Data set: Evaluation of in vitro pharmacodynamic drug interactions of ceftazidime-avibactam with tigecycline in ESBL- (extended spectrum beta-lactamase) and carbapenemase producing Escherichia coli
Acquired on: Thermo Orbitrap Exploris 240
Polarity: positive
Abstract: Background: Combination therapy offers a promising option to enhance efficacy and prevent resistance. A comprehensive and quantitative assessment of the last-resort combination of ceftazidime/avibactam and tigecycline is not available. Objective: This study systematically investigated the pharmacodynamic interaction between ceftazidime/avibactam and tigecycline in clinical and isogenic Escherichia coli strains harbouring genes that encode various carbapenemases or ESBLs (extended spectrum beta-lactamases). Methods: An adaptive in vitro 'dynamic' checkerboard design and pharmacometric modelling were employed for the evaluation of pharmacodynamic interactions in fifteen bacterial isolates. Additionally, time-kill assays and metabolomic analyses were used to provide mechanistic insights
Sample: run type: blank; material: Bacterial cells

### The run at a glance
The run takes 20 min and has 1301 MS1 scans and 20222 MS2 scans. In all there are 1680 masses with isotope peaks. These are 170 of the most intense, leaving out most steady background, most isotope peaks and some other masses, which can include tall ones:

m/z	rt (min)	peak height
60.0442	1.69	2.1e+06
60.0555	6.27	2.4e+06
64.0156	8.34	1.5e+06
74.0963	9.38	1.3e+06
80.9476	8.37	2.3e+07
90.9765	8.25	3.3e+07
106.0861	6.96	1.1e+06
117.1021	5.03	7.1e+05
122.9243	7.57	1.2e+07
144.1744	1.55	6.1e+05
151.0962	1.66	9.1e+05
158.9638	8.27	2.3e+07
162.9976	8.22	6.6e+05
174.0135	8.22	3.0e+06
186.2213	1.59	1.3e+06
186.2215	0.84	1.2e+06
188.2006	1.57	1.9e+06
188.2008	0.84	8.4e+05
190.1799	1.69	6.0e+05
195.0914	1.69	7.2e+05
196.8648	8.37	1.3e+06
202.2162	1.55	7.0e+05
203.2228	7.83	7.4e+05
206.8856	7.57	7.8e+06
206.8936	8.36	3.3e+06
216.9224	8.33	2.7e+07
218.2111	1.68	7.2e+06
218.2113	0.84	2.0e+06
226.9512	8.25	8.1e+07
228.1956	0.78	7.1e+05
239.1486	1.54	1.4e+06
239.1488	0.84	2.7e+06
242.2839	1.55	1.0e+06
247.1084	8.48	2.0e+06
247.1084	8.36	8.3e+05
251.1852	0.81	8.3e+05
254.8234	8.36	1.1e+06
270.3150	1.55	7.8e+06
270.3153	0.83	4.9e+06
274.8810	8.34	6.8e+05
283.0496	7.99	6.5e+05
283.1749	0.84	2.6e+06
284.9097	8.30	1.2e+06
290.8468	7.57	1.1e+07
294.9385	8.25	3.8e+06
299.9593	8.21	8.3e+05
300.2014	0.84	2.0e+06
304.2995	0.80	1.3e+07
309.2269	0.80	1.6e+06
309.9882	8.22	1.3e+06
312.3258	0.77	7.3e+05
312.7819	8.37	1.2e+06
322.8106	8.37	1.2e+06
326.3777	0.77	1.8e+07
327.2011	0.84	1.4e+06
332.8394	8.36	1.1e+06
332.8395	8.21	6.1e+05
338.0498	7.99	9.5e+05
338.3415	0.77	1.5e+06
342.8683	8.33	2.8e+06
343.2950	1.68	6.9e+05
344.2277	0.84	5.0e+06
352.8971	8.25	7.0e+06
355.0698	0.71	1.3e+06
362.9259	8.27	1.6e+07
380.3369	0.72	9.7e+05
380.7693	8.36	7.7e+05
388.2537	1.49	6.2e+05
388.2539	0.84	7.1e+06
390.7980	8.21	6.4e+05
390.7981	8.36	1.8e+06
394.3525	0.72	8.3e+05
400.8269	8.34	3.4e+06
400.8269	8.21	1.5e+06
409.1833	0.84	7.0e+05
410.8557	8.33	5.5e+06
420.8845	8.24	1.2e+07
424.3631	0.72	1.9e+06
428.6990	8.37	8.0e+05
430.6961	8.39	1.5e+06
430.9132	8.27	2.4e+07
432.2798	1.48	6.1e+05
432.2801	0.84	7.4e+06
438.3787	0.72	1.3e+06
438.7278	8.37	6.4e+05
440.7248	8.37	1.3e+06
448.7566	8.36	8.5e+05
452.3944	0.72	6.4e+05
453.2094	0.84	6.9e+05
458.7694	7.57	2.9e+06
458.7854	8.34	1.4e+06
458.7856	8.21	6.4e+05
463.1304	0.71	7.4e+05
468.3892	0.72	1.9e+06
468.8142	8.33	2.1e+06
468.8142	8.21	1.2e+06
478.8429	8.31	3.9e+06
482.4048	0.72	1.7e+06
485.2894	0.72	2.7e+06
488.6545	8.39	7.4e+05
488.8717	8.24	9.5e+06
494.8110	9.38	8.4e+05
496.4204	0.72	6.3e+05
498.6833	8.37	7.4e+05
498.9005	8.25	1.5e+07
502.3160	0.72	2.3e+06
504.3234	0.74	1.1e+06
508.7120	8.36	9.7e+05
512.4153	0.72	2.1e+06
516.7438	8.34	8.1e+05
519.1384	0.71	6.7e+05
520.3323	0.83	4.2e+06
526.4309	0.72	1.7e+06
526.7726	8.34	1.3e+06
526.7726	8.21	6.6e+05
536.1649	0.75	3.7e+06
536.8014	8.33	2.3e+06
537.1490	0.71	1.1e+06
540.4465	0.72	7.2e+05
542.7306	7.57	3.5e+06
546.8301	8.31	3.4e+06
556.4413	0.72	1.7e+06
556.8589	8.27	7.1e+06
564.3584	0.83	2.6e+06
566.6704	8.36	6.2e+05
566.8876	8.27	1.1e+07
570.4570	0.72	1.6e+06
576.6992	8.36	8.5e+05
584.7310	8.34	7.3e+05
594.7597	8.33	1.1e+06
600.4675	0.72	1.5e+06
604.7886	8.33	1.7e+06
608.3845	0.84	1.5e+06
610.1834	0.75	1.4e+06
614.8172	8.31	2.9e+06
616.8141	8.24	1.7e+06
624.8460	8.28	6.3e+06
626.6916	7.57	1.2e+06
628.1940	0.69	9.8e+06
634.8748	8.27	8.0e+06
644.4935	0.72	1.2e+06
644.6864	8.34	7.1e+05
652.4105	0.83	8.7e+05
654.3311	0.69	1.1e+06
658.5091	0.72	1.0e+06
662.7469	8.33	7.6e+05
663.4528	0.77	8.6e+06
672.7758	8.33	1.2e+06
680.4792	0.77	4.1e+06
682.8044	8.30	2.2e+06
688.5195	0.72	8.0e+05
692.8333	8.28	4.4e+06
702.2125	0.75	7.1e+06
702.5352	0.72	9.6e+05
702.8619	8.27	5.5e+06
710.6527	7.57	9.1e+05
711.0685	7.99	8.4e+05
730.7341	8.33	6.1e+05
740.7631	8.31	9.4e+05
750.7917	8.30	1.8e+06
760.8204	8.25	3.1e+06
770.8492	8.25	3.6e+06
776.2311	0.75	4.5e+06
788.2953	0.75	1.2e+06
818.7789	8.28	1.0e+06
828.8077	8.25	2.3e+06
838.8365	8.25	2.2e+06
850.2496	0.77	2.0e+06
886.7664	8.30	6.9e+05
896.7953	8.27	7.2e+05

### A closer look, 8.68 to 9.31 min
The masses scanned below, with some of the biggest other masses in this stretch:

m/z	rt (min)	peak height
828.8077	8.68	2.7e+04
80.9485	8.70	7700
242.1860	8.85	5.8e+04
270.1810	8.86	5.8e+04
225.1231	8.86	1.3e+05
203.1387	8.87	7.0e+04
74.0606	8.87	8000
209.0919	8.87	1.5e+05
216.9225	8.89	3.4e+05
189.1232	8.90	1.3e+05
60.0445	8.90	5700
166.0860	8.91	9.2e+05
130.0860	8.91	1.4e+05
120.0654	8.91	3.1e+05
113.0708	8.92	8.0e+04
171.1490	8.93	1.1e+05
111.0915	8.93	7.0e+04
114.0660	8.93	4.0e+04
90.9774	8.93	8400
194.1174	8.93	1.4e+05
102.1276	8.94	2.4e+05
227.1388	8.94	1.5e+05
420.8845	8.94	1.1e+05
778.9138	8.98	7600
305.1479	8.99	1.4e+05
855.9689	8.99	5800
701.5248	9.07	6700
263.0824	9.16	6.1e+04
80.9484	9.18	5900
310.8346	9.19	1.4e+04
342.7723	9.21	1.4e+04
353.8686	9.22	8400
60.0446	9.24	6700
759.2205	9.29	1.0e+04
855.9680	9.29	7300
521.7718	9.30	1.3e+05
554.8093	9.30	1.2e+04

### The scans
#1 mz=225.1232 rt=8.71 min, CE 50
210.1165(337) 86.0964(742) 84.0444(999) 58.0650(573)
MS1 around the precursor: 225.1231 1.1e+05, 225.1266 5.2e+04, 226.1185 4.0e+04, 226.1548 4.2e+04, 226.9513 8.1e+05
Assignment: Ion formula C11H17N2O3+; adduct and structure open. Confidence 0.98.
Annotated peaks: 86.0964 C5H12N+; 84.0444 C4H6NO+; 58.0650 C3H8N+

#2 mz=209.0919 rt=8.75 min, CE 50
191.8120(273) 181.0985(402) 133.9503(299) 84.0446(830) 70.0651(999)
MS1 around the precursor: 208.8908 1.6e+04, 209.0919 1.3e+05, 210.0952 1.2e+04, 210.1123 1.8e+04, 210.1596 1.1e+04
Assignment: Ion formula C10H13N2O3+; adduct and structure open. Confidence 0.94.
Annotated peaks: 84.0446 C4H6NO+; 70.0651 C4H8N+

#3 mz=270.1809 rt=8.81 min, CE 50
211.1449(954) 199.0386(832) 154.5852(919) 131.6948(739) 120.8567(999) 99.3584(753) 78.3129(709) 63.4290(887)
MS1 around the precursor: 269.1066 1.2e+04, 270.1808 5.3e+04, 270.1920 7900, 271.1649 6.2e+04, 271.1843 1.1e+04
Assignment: Ion formula C13H24N3O3+; adduct and structure open. This scan alone may not settle the call. Some main peaks are unassigned, so the spectrum may be mixed.

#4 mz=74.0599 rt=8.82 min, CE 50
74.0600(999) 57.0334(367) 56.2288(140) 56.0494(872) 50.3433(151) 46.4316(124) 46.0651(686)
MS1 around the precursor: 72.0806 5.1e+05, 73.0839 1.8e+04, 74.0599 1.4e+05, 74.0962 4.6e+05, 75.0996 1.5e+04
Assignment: Likely formula C3H7NO ([M+H]+, ion C3H8NO+). Confidence 0.88. The spectrum may be mixed.
Candidates for C3H7NO [M+H]+, with the chance of each: Aminoacetone, CC(=O)CN (0.39); Propanamide, CCC(N)=O (0.09); 2-aminoprop-2-en-1-ol, C=C(N)CO (0.03); not listed (0.49)
Annotated peaks: 74.0600 C3H8NO+ precursor; 57.0334 C3H5O+ loss of NH3; 56.0494 C3H6N+ loss of H2O; 46.0651 C2H8N+ loss of CO

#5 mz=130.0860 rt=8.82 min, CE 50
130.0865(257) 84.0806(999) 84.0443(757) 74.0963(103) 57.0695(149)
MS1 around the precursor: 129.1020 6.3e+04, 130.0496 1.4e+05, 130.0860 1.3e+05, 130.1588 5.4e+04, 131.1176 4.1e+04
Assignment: Likely formula C6H11NO2 ([M+H]+, ion C6H12NO2+). Confidence 0.92.
Candidates for C6H11NO2 [M+H]+, with the chance of each: Pipecolic acid, O=C(O)C1CCCCN1 (0.20); cycloleucine, NC1(C(=O)O)CCCC1 (0.04); 2-imino-3-methylpentanoic acid, CCC(C)C(=N)C(=O)O (0.04); N-(2-methylpropyl)-2-oxoacetamide, CC(C)CNC(=O)C=O (0.03); not listed (0.69)
Annotated peaks: 130.0865 C6H12NO2+ precursor; 84.0806 C5H10N+ loss of CH2O2; 84.0443 C4H6NO+ loss of C2H6O; 74.0963 C4H12N+ loss of C2O2; 57.0695 C4H9+ loss of C2H3NO2

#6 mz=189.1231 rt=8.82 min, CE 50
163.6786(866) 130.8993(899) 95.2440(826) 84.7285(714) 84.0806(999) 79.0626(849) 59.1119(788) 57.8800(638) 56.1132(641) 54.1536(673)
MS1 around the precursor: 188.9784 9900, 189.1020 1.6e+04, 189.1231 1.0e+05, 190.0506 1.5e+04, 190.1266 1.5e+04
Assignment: Ion formula C8H17N2O3+; adduct and structure open. Some main peaks are unassigned, so the spectrum may be mixed.

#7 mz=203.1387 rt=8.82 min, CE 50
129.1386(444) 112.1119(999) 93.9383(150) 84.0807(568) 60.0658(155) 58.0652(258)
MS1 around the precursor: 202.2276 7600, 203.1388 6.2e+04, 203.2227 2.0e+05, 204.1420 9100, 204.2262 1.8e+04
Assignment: Likely formula C9H18N2O3 ([M+H]+, ion C9H19N2O3+). Confidence 0.72. The spectrum may be mixed.
Annotated peaks: 129.1386 C7H17N2+ loss of C2H2O3; 112.1119 C7H14N+ loss of C2H5NO3; 84.0807 C5H10N+; 58.0652 C3H8N+

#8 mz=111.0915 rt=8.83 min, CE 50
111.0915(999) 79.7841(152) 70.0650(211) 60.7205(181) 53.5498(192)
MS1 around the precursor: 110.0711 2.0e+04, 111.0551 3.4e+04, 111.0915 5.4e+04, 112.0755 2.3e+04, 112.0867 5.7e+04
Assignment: Ion formula C6H11N2+; adduct and structure open. This ion alone may not settle the call.

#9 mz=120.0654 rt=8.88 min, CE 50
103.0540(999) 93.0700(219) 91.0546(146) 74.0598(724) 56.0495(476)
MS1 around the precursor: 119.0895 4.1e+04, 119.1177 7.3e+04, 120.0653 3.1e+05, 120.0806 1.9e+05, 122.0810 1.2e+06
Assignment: Ion formula C4H10NO3+; adduct and structure open.

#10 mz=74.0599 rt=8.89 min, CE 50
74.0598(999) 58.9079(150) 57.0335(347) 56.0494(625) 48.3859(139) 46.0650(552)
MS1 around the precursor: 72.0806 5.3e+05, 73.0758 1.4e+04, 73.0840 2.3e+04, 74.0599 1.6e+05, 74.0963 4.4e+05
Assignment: Likely formula C3H7NO ([M+H]+, ion C3H8NO+). Confidence 0.86. The spectrum may be mixed.
Candidates for C3H7NO [M+H]+, with the chance of each: Aminoacetone, CC(=O)CN (0.39); Propanamide, CCC(N)=O (0.09); 2-aminoprop-2-en-1-ol, C=C(N)CO (0.03); not listed (0.49)
Annotated peaks: 74.0598 C3H8NO+ precursor; 57.0335 C3H5O+ loss of NH3; 56.0494 C3H6N+ loss of H2O; 46.0650 C2H8N+ loss of CO

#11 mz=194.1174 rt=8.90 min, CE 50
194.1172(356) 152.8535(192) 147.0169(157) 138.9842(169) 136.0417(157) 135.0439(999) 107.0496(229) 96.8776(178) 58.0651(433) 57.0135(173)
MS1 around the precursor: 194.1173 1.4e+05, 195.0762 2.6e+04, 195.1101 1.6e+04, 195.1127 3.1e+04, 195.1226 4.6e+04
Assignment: Mass differences fit C3H9N to 135.0439.

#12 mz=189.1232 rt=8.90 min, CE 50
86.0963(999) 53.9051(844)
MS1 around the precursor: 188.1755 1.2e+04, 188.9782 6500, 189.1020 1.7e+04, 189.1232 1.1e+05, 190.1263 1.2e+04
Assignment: Likely formula C8H16N2O3 ([M+H]+, ion C8H17N2O3+). This scan alone may not settle the call. Confidence 0.88.
Annotated peaks: 86.0963 C5H12N+

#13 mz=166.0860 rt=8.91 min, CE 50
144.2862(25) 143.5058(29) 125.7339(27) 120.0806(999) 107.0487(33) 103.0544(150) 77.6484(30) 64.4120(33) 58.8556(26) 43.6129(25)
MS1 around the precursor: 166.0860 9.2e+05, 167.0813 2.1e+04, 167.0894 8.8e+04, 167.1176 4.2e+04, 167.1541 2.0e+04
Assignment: Best structure, with high confidence: Phenylalanine, NC(Cc1ccccc1)C(=O)O (C9H11NO2, [M+H]+). Confidence 0.95.
Candidates for C9H11NO2 [M+H]+, with the chance of each: Phenylalanine, NC(Cc1ccccc1)C(=O)O (0.95); not listed (0.05)
Annotated peaks: 120.0806 C8H10N+ phenylalanine immonium; 103.0544 C8H7+ loss of CH5NO2

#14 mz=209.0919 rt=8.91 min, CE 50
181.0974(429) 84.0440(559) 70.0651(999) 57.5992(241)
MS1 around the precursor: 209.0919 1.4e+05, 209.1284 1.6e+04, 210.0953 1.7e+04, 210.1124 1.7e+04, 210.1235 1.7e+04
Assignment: Ion formula C10H13N2O3+; adduct and structure open. Confidence 1.00. Likely class: Carboxylic acids and derivatives.
Candidates, with the chance of each: 1,7-diazatricyclo[7.3.0.03,7]dodecane-2,6,8-trione, O=C1C2CCC(=O)N2C(=O)C2CCCN12 as [M+H]+ (0.21); Cyclo(Pro-Glu), O=C(O)CCC1NC(=O)C2CCCN2C1=O as [M+H-H2O]+ (0.10); PyroGlu-Pro, O=C1CCC(C(=O)N2CCCC2C(=O)O)N1 as [M+H-H2O]+ (0.06); not listed (0.63)
Annotated peaks: 181.0974 C9H13N2O2+ loss of CO; 84.0440 C4H6NO+; 70.0651 C4H8N+

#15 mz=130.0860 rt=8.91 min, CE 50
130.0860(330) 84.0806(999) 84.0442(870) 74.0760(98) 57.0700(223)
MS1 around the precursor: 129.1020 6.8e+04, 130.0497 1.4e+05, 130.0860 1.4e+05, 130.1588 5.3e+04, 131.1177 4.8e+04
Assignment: Likely formula C6H11NO2 ([M+H]+, ion C6H12NO2+). Confidence 0.77. The spectrum may be mixed.
Candidates for C6H11NO2 [M+H]+, with the chance of each: cycloleucine, NC1(C(=O)O)CCCC1 (0.26); not listed (0.74)
Annotated peaks: 130.0860 C6H12NO2+ precursor; 84.0806 C5H10N+ loss of CH2O2; 84.0442 C4H6NO+ loss of C2H6O; 57.0700 C4H9+ loss of C2H3NO2

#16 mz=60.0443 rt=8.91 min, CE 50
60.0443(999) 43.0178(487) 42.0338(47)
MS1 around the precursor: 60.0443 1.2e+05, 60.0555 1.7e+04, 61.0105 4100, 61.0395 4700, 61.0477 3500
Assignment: Ion formula C2H6NO+; adduct and structure open. Confidence 1.00.
Annotated peaks: 60.0443 C2H6NO+ precursor; 43.0178 C2H3O+ loss of NH3; 42.0338 C2H4N+ loss of H2O

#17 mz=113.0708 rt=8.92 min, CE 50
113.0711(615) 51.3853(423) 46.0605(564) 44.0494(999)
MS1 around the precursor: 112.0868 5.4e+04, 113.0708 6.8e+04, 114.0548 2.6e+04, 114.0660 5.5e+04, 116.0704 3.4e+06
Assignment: Ion formula C5H9N2O+; adduct and structure open. This scan alone may not settle the call. Confidence 0.93.
Annotated peaks: 113.0711 C5H9N2O+ precursor; 44.0494 C2H6N+ loss of C3H3NO

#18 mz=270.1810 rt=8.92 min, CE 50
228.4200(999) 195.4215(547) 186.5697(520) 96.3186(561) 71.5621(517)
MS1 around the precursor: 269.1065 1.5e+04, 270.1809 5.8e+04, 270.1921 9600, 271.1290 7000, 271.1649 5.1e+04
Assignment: Ion formula C13H24N3O3+; adduct and structure open. This scan alone may not settle the call. Some main peaks are unassigned, so the spectrum may be mixed.

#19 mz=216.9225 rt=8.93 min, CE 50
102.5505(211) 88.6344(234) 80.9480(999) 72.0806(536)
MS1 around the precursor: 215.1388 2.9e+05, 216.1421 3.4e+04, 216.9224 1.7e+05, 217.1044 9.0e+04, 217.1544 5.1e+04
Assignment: Likely salt cluster ion: C2O2ClF3Na3+. This scan alone may not settle the call. Confidence 0.95.

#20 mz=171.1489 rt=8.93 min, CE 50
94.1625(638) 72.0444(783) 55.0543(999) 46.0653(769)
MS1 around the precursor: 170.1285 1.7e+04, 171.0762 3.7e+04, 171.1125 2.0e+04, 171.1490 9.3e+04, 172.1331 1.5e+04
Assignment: Likely formula C9H18N2O ([M+H]+, ion C9H19N2O+). Confidence 0.99.
Candidates for C9H18N2O [M+H]+, with the chance of each: 3-Cyclohexyl-1,1-dimethylurea, CN(C)C(=O)NC1CCCCC1 (0.18); not listed (0.82)
Annotated peaks: 72.0444 C3H6NO+ loss of C6H13N; 55.0543 C4H7+; 46.0653 C2H8N+

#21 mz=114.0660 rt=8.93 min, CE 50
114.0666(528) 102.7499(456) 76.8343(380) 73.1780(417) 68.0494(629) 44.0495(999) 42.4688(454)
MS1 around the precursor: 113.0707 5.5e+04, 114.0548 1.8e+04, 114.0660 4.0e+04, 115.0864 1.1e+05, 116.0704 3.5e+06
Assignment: Likely formula C4H7N3O ([M+H]+, ion C4H8N3O+). The spectrum may be mixed.

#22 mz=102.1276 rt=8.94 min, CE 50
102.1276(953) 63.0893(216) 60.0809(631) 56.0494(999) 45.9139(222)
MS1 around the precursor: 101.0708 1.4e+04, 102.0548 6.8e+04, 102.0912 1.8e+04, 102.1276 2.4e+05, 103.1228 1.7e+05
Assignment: Ion formula C6H16N+; adduct and structure open.

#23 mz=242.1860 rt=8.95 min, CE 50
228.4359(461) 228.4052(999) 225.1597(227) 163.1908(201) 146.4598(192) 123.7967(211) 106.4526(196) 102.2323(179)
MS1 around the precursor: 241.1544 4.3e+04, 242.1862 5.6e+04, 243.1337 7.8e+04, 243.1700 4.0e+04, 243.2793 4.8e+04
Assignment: Ion formula C12H24N3O2+; adduct and structure open. This scan alone may not settle the call. Some main peaks are unassigned, so the spectrum may be mixed.

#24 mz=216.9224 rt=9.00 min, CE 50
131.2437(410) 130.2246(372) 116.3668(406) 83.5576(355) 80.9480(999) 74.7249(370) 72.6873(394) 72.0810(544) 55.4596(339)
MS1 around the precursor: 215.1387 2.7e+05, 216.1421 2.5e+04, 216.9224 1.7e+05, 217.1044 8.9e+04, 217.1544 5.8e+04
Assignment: Likely salt cluster ion: C2O2ClF3Na3+. This scan alone may not settle the call. Confidence 0.95.

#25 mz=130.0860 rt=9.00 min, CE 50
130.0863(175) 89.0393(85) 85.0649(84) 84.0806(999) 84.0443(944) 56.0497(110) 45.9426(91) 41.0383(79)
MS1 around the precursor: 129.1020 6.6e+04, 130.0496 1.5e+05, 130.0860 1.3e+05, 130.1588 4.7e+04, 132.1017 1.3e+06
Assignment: [M+H]+ of C6H11NO2; best candidate, uncertain: Pipecolic acid, O=C(O)C1CCCCN1. Confidence 0.69. The spectrum may be mixed.
Candidates for C6H11NO2 [M+H]+, with the chance of each: Pipecolic acid, O=C(O)C1CCCCN1 (0.69); not listed (0.31)
Annotated peaks: 130.0863 C6H12NO2+ precursor; 85.0649 C5H9O+ loss of CH3NO; 84.0806 C5H10N+ loss of CH2O2; 84.0443 C4H6NO+ loss of C2H6O; 56.0497 C3H6N+ loss of C3H6O2; 41.0383 C3H5+ loss of C3H7NO2

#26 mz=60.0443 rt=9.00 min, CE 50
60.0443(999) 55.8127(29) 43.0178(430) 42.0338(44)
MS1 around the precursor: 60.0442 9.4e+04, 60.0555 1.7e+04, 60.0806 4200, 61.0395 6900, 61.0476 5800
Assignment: [M+H]+ of C2H5NO; a weak lead is Acetamide, CC(N)=O or something close to it. Confidence 0.52. Likely class: Carboximidic acids and derivatives.
Candidates for C2H5NO [M+H]+, with the chance of each: Acetamide, CC(N)=O (0.48); not listed (0.52)
Annotated peaks: 60.0443 C2H6NO+ precursor; 43.0178 C2H3O+ loss of NH3; 42.0338 C2H4N+ loss of H2O

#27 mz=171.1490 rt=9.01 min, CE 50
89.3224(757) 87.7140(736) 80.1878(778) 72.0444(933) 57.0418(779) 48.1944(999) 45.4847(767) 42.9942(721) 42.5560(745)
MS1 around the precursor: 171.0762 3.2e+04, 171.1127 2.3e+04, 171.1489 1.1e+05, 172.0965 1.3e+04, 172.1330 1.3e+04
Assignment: Likely formula C9H18N2O ([M+H]+, ion C9H19N2O+). Some main peaks are unassigned, so the spectrum may be mixed.

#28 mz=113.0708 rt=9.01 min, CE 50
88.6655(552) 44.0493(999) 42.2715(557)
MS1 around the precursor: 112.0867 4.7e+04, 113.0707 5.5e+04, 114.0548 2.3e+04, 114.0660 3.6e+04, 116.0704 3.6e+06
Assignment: Ion formula C5H9N2O+; adduct and structure open. This scan alone may not settle the call.

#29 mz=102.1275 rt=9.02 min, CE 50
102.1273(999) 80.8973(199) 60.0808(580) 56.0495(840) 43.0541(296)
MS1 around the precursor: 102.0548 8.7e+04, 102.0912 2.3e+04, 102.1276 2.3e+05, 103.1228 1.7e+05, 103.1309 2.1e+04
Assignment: Ion formula C6H16N+; adduct and structure open.

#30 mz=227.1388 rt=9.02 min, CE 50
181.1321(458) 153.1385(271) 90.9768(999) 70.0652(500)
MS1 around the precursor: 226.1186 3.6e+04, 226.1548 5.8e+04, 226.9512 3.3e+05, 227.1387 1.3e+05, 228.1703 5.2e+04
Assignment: Ion formula C11H19N2O3+; adduct and structure open. This scan alone may not settle the call. The spectrum may be mixed.

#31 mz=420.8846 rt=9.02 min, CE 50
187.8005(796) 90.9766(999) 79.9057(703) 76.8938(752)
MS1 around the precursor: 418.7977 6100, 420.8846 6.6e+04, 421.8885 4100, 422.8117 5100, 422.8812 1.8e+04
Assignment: Reads as inorganic or metal-containing ion. Confidence 0.65.

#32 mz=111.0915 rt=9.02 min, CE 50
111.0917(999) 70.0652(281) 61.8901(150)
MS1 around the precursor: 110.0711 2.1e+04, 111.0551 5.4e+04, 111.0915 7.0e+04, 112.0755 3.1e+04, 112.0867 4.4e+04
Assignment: Ion formula C6H11N2+; adduct and structure open. This scan alone may not settle the call. Confidence 0.98.
Annotated peaks: 111.0917 C6H11N2+ precursor; 70.0652 C4H8N+ loss of C2H3N

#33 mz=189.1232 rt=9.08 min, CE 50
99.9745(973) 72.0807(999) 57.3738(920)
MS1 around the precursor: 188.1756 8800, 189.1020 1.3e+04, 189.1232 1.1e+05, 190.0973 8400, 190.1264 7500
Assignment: Ion formula C8H17N2O3+; adduct and structure open. This scan alone may not settle the call. Some main peaks are unassigned, so the spectrum may be mixed.

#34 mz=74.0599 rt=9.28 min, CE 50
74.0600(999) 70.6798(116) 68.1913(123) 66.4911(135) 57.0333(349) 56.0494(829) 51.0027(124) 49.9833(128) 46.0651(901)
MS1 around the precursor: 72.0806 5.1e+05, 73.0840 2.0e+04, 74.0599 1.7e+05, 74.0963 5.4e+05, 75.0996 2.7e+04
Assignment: Likely formula C3H7NO ([M+H]+, ion C3H8NO+). Confidence 0.85. The spectrum may be mixed.
Candidates for C3H7NO [M+H]+, with the chance of each: Aminoacetone, CC(=O)CN (0.39); Propanamide, CCC(N)=O (0.09); 2-aminoprop-2-en-1-ol, C=C(N)CO (0.03); not listed (0.49)
Annotated peaks: 74.0600 C3H8NO+ precursor; 57.0333 C3H5O+ loss of NH3; 56.0494 C3H6N+ loss of H2O; 46.0651 C2H8N+ loss of CO

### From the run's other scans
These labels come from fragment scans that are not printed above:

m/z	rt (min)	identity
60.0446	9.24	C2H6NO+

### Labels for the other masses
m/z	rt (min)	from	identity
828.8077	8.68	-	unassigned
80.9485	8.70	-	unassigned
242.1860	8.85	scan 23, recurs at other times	probably C12H24N3O2+ (the spectrum may be mixed) (perhaps background, or a peak's tail)
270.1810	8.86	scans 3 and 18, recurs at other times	probably C13H24N3O3+ (the spectrum may be mixed) (perhaps background, or a peak's tail)
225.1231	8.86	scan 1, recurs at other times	C11H17N2O3+ (perhaps background, or a peak's tail)
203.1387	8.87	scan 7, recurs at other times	probably C9H18N2O3 [M+H]+ (the spectrum may be mixed) (perhaps background, or a peak's tail)
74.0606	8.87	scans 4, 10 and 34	probably C3H7NO [M+H]+ (the spectrum may be mixed)
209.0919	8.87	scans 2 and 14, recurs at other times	C10H13N2O3+ (perhaps background, or a peak's tail)
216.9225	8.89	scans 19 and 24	probably a salt cluster ion
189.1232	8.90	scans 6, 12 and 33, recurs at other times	probably C8H16N2O3 [M+H]+ (perhaps background, or a peak's tail)
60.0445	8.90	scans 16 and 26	tentatively Acetamide or an isomer, C2H5NO [M+H]+
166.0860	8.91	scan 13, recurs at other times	Phenylalanine, C9H11NO2 [M+H]+ (perhaps background, or a peak's tail)
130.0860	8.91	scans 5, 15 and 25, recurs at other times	tentatively Pipecolic acid, C6H11NO2 [M+H]+ (the spectrum may be mixed) (perhaps background, or a peak's tail)
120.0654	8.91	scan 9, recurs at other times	probably C4H10NO3+ (perhaps background, or a peak's tail)
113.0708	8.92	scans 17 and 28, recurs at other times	probably C5H9N2O+ (perhaps background, or a peak's tail)
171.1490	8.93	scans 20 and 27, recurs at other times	probably C9H18N2O [M+H]+ (perhaps background, or a peak's tail)
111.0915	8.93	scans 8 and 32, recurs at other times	probably C6H11N2+ (perhaps background, or a peak's tail)
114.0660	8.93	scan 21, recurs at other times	probably C4H7N3O [M+H]+ (the spectrum may be mixed) (perhaps background, or a peak's tail)
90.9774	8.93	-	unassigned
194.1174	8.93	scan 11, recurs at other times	unassigned (perhaps background, or a peak's tail)
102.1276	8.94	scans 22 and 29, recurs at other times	probably C6H16N+ (perhaps background, or a peak's tail)
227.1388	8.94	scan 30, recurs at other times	probably C11H19N2O3+ (the spectrum may be mixed) (perhaps background, or a peak's tail)
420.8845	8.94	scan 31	probably an inorganic or metal-containing ion
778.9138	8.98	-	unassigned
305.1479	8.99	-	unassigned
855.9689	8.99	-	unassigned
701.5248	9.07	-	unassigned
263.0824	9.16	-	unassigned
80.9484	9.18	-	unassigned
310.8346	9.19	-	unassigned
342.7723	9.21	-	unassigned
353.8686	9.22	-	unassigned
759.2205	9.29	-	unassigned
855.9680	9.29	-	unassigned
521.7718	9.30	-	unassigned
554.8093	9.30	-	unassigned